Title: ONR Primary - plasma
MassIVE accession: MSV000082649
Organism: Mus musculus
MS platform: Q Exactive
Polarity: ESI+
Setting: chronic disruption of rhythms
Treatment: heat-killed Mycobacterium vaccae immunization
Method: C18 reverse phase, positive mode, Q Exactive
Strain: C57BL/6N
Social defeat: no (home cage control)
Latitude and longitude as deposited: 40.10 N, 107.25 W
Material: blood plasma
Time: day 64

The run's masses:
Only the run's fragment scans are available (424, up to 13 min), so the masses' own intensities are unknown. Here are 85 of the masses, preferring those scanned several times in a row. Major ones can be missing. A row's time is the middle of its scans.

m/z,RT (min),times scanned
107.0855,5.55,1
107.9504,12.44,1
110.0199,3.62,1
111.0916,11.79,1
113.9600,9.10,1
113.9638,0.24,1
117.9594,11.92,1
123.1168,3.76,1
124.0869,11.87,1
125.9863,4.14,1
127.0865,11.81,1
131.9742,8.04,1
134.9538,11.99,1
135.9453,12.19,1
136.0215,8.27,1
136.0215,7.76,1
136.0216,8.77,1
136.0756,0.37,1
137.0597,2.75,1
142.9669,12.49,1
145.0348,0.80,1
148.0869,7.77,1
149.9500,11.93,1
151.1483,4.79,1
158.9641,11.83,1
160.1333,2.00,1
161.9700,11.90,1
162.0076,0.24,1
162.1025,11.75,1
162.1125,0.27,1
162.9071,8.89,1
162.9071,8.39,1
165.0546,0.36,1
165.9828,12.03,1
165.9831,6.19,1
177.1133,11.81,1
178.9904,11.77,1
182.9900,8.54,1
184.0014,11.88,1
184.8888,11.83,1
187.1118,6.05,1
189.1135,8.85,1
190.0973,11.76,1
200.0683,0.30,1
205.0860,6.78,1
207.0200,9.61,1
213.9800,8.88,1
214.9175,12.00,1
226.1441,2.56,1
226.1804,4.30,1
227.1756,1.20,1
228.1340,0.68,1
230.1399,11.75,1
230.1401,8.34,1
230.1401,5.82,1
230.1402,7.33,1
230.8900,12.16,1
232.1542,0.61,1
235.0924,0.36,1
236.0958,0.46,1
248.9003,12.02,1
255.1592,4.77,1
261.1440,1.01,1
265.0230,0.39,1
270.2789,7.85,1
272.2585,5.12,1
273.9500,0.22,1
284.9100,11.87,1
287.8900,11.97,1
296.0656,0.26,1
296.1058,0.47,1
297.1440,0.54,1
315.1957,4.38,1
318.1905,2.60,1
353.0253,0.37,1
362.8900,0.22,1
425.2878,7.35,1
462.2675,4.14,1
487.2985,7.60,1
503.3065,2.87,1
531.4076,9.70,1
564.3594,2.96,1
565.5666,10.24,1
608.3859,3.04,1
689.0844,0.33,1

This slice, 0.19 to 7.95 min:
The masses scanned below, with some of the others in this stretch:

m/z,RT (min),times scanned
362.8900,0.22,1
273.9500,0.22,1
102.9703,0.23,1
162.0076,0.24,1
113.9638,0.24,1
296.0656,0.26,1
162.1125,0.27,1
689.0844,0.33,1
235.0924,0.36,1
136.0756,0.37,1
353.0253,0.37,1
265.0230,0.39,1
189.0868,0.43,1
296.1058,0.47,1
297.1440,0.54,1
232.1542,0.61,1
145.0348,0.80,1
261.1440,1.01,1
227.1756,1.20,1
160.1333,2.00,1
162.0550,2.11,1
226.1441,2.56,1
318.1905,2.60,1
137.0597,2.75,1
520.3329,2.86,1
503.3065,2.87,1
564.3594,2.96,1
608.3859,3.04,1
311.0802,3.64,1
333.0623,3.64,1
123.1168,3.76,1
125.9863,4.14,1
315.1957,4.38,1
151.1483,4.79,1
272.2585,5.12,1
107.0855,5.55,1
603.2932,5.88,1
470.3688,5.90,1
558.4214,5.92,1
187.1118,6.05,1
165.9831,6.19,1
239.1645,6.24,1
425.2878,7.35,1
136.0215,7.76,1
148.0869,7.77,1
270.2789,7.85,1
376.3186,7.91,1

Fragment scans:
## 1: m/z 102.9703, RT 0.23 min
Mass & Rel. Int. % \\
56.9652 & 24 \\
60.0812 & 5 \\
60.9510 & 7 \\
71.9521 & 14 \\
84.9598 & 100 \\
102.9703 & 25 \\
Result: Likely inorganic or metal-containing ion. A better scan would help confirm this.

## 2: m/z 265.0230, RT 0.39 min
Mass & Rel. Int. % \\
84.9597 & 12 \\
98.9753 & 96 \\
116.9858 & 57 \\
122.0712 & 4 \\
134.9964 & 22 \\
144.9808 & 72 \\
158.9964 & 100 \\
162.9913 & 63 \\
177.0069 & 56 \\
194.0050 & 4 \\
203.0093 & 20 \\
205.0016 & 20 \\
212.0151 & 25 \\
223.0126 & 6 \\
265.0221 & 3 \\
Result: Probably not a sample metabolite as such: calcium adduct ion, CaC7H13O8+.

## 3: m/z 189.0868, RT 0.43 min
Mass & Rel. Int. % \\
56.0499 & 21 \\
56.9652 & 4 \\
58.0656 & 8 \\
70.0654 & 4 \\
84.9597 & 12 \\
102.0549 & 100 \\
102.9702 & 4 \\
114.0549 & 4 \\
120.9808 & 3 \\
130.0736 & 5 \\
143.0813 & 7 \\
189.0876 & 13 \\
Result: Tentatively 2-[3-(carboxymethyl)imidazolidin-1-yl]acetic acid, O=C(O)CN1CCN(CC(=O)O)C1 (C7H12N2O4, [M+H]+).
Peak assignments: 189.0876 precursor; 143.0813 C6H11N2O2+ (loss of CH2O2); 114.0549 C5H8NO2+ (loss of C2H5NO2); 102.0549 C4H8NO2+ (loss of C3H5NO2); 70.0654 C4H8N+ (loss of C3H5NO4); 58.0656 C3H8N+ (loss of C4H5NO4); 56.0499 C3H6N+ (loss of C4H7NO4)
Chance of each structure for C7H12N2O4 [M+H]+: 2-[3-(carboxymethyl)imidazolidin-1-yl]acetic acid, O=C(O)CN1CCN(CC(=O)O)C1 0.62; something else 0.38

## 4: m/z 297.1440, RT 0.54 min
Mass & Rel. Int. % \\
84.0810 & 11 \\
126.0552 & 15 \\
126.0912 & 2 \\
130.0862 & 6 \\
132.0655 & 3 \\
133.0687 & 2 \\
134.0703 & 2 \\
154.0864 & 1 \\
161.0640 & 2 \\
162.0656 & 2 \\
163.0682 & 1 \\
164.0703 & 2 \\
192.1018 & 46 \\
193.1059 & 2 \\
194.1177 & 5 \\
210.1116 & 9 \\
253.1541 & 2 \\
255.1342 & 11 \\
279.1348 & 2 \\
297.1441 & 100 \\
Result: C14H21N2O5+; most likely C14H20N2O5 as [M+H]+. No structure assigned. Likely class: Carboxylic acids and derivatives.
Peak assignments: 297.1441 precursor; 255.1342 C12H19N2O4+ (loss of C2H2O); 210.1116 C11H16NO3+ (loss of C3H5NO2); 194.1177 C11H16NO2+ (loss of C3H5NO3); 192.1018 C11H14NO2+ (loss of C3H7NO3); 164.0703 C9H10NO2+ (loss of C5H11NO3); 132.0655 C5H10NO3+ (loss of C9H11NO2); 130.0862 C6H12NO2+ (loss of C8H9NO3); 126.0912 C7H12NO+ (loss of C7H9NO4); 126.0552 C6H8NO2+ (loss of C8H13NO3); 84.0810 C5H10N+
Chance of each structure for C14H20N2O5 [M+H]+: CC(=O)NC(CCCCn1cc(O)c(=O)cc1C)C(=O)O (in silico) 0.10; CC(=O)NC(CCCCn1ccc(=O)c(O)c1C)C(=O)O (in silico) 0.05; CC(=O)NC(CCCCNCC(=O)c1ccco1)C(=O)O (in silico) 0.03; something else 0.82

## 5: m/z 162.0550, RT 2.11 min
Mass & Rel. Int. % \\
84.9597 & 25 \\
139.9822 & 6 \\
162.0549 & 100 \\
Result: Tentative composition C9H8NO2+. A better scan would help confirm this.

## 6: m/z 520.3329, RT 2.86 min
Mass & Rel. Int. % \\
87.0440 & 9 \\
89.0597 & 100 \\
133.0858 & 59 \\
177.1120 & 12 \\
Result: Neutral formula C22H46O12 ([M+NH4]+); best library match undecaethylene glycol, SMILES OCCOCCOCCOCCOCCOCCOCCOCCOCCOCCOCCO. (Organic oxygen compounds / Organooxygen compounds).
Peak assignments: 177.1120 C8H17O4+ (piece *CCOCCOCCOCCO); 133.0858 C6H13O3+ (piece *CCOCCOCCO); 89.0597 C4H9O2+ (piece *CCOCCO); 87.0440 C4H7O2+

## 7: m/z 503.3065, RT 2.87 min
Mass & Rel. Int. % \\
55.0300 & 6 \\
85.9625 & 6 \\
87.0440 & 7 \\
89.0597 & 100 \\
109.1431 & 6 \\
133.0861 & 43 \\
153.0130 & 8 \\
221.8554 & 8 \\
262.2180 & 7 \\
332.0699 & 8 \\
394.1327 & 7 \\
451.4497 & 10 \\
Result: Comes out with scan 6, and the two masses fit one molecule, C22H46O12, as [M+NH4]+ there and [M+H]+ here. Tentatively undecaethylene glycol, OCCOCCOCCOCCOCCOCCOCCOCCOCCOCCOCCO (C22H46O12, [M+H]+). Another ion of the same compound would help confirm this.
Peak assignments: 133.0861 C6H13O3+; 89.0597 C4H9O2+; 87.0440 C4H7O2+

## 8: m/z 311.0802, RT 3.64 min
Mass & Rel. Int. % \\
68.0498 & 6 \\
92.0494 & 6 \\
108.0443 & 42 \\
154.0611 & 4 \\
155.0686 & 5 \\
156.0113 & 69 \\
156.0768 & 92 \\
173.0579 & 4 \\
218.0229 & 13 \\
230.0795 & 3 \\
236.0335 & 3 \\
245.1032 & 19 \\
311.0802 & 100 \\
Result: [M+H]+, C12H14N4O4S, COc1cc(NS(=O)(=O)c2ccc(N)cc2)nc(OC)n1, Sulfadimethoxine [level 2] The spectrum does not separate it from Sulfadoxine (COc1ncnc(NS(=O)(=O)c2ccc(N)cc2)c1OC). (Benzenoids / Benzene and substituted derivatives).
Peak assignments: 311.0802 precursor; 245.1032 C12H13N4O2+ (loss of H2O2S); 218.0229 C6H8N3O4S+ (loss of C6H7N); 156.0768 C6H10N3O2+ (loss of C6H5NO2S); 156.0113 C6H6NO2S+ (loss of C6H9N3O2); 154.0611 C6H8N3O2+ (loss of C6H7NO2S); 108.0443 C6H6NO+; 92.0494 C6H6N+

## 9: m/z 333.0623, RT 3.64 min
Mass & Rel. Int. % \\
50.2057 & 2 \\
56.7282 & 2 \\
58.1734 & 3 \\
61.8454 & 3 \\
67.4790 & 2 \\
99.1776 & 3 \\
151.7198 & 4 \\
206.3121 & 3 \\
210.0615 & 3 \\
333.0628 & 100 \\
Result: Appears at about the same time as scan 8, and the two masses fit one molecule, C12H14N4O4S, as [M+H]+ there and [M+Na]+ here. The ion is then C12H14N4NaO4S+.

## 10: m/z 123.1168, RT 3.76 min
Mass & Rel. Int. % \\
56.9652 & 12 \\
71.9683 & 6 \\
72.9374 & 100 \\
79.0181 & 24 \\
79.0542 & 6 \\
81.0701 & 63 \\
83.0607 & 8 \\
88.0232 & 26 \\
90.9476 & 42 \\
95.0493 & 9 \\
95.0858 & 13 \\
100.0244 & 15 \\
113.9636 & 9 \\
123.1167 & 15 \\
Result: The ion is C9H15+.

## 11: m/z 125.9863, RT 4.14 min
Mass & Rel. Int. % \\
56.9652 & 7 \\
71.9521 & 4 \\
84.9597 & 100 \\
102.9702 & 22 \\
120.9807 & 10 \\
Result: Probably not a sample metabolite as such: calcium adduct ion, CaC3H4NO2+.

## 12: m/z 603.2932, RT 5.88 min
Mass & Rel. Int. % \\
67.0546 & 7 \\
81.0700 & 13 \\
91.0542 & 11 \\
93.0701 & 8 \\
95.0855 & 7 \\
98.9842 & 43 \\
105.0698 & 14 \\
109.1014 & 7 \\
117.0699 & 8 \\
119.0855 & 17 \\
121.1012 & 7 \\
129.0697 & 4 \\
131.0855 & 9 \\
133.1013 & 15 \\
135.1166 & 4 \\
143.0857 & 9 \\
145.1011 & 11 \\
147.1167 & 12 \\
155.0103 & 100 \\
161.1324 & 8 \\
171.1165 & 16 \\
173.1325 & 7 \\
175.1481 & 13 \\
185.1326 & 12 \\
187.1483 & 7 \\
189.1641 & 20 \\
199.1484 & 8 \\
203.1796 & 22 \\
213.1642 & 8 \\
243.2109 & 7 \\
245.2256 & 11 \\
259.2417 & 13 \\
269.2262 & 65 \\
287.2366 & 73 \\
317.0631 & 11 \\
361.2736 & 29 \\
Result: Tentative composition C29H48O11P+.
Peak assignments: 361.2736 C23H37O3+; 317.0631 C9H18O10P+; 287.2366 C20H31O+; 269.2262 C20H29+; 259.2417 C19H31+; 245.2256 C18H29+; 243.2109 C18H27+; 213.1642 C16H21+; 203.1796 C15H23+; 199.1484 C15H19+; 189.1641 C14H21+; 187.1483 C14H19+; 185.1326 C14H17+; 175.1481 C13H19+; 173.1325 C13H17+; 171.1165 C13H15+; 161.1324 C12H17+; 155.0103 C3H8O5P+; 147.1167 C11H15+; 145.1011 C11H13+; 143.0857 C11H11+; 135.1166 C10H15+; 133.1013 C10H13+; 131.0855 C10H11+; 129.0697 C10H9+; 121.1012 C9H13+; 119.0855 C9H11+; 117.0699 C9H9+; 109.1014 C8H13+; 105.0698 C8H9+; 98.9842 H4O4P+; 95.0855 C7H11+; 93.0701 C7H9+; 91.0542 C7H7+; 81.0700 C6H9+; 67.0546 C5H7+

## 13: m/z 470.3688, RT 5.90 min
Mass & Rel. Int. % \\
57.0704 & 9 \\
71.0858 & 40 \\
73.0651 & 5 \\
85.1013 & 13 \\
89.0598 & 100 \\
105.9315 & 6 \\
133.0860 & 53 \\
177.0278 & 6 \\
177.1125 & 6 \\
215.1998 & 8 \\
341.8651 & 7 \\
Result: [M+NH4]+ of C23H48O8; a weak lead is CCCCCCCCCOCCOCCOCCOCCOCCOCCOCCO or something close to it. Likely class: Organooxygen compounds.
Peak assignments: 215.1998 C13H27O2+; 177.1125 C8H17O4+; 133.0860 C6H13O3+; 89.0598 C4H9O2+; 85.1013 C6H13+; 73.0651 C4H9O+; 71.0858 C5H11+; 57.0704 C4H9+
Chance of each structure for C23H48O8 [M+NH4]+: CCCCCCCCCOCCOCCOCCOCCOCCOCCOCCO 0.41; CCC(C)CCCCCOCCOCCOCCOCCOCCOCCOCCO (in silico) 0.03; CC(C)CCCCCCOCCOCCOCCOCCOCCOCCOCCO (in silico) 0.03; something else 0.53

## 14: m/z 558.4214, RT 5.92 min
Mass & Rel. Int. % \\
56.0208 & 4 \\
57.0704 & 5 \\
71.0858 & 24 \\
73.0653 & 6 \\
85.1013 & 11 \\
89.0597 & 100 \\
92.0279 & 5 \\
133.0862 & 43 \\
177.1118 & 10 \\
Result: Tentatively CCCCCCCCCOCCOCCOCCOCCOCCOCCOCCOCCOCCO (C27H56O10, [M+NH4]+). Likely class: Organooxygen compounds.
Peak assignments: 177.1118 C8H17O4+; 133.0862 C6H13O3+; 89.0597 C4H9O2+; 85.1013 C6H13+; 73.0653 C4H9O+; 71.0858 C5H11+; 57.0704 C4H9+
Chance of each structure for C27H56O10 [M+NH4]+: CCCCCCCCCOCCOCCOCCOCCOCCOCCOCCOCCOCCO 0.54; something else 0.46

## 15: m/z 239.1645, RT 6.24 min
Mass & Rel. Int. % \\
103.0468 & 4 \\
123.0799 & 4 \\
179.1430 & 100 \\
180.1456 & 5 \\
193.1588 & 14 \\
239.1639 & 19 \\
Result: [M+H]+ of C14H22O3; a weak lead is 3,4-Dimethyl-5-pentyl-2-furanpropanoic acid, CCCCCc1oc(CCC(=O)O)c(C)c1C or something close to it.
Peak assignments: 239.1639 precursor; 193.1588 C13H21O+ (loss of CH2O2); 179.1430 C12H19O+ (loss of C2H4O2)
Chance of each structure for C14H22O3 [M+H]+: 3,4-Dimethyl-5-pentyl-2-furanpropanoic acid, CCCCCc1oc(CCC(=O)O)c(C)c1C 0.44; something else 0.56

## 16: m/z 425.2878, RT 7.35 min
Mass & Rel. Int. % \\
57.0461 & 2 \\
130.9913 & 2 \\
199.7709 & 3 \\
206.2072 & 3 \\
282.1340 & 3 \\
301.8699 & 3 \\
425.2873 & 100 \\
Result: The ion is C22H42NaO6+. Another ion of the same compound would help confirm this.

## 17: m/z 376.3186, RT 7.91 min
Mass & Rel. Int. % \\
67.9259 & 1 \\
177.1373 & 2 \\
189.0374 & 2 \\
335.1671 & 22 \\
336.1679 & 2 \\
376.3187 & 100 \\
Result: The ion is C22H43NNaO2+. Another ion of the same compound would help confirm this.

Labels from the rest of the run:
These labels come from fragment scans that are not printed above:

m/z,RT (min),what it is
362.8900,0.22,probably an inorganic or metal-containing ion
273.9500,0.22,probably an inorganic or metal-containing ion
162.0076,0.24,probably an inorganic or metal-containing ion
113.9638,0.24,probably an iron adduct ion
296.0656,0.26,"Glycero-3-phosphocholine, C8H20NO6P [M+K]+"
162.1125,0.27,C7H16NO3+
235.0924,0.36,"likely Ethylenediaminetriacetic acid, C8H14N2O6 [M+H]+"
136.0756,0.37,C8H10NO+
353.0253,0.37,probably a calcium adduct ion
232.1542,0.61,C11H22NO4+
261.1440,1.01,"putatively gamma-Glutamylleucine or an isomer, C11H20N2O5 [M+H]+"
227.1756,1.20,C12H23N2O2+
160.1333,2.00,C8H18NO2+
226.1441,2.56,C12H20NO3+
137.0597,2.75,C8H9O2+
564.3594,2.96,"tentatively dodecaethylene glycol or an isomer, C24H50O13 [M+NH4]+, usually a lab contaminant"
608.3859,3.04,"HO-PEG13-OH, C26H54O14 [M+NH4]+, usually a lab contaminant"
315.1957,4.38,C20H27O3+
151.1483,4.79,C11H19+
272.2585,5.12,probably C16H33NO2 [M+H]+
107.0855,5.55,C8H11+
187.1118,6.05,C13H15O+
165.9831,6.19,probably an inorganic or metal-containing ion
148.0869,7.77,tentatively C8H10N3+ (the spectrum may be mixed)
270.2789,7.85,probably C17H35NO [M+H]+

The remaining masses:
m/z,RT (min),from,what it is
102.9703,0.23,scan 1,probably an inorganic or metal-containing ion
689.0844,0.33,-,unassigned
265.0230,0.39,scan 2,probably a calcium adduct ion
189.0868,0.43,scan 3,"tentatively 2-[3-(carboxymethyl)imidazolidin-1-yl]acetic acid, C7H12N2O4 [M+H]+"
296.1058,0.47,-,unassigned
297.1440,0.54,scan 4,probably C14H20N2O5 [M+H]+
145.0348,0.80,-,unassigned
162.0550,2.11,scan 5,tentatively C9H8NO2+
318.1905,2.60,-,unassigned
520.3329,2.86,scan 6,"putatively undecaethylene glycol, C22H46O12 [M+NH4]+, usually a lab contaminant"
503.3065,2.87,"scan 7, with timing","probably [M+H]+ of the molecule that gives 520.3329 (putatively undecaethylene glycol), usually a lab contaminant"
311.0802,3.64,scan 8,"putatively Sulfadimethoxine or an isomer, C12H14N4O4S [M+H]+, often an added standard"
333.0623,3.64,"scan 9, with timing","probably [M+Na]+ of the molecule that gives 311.0802 (putatively Sulfadimethoxine or an isomer), often an added standard"
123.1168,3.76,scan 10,probably C9H15+
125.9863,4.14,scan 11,probably a calcium adduct ion
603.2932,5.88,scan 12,tentatively C29H48O11P+
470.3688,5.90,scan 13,"tentatively CCCCCCCCCOCCOCCOCCOCCOCCOCCOCCO or an isomer, C23H48O8 [M+NH4]+, usually a lab contaminant"
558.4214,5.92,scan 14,"tentatively CCCCCCCCCOCCOCCOCCOCCOCCOCCOCCOCCOCCO, C27H56O10 [M+NH4]+, usually a lab contaminant"
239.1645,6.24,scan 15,"tentatively 3,4-Dimethyl-5-pentyl-2-furanpropanoic acid or an isomer, C14H22O3 [M+H]+"
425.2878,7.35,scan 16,probably C22H42NaO6+
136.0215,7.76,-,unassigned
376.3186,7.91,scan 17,probably C22H43NNaO2+

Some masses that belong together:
- At 2.86 min, 2 masses probably come from one molecule, putatively undecaethylene glycol (C22H46O12), usually a lab contaminant: 520.3329 [M+NH4]+ and 503.3065 [M+H]+.
- At 3.64 min, 2 masses probably come from one molecule, putatively Sulfadimethoxine or an isomer (C12H14N4O4S), often an added standard: 311.0802 [M+H]+ and 333.0623 [M+Na]+.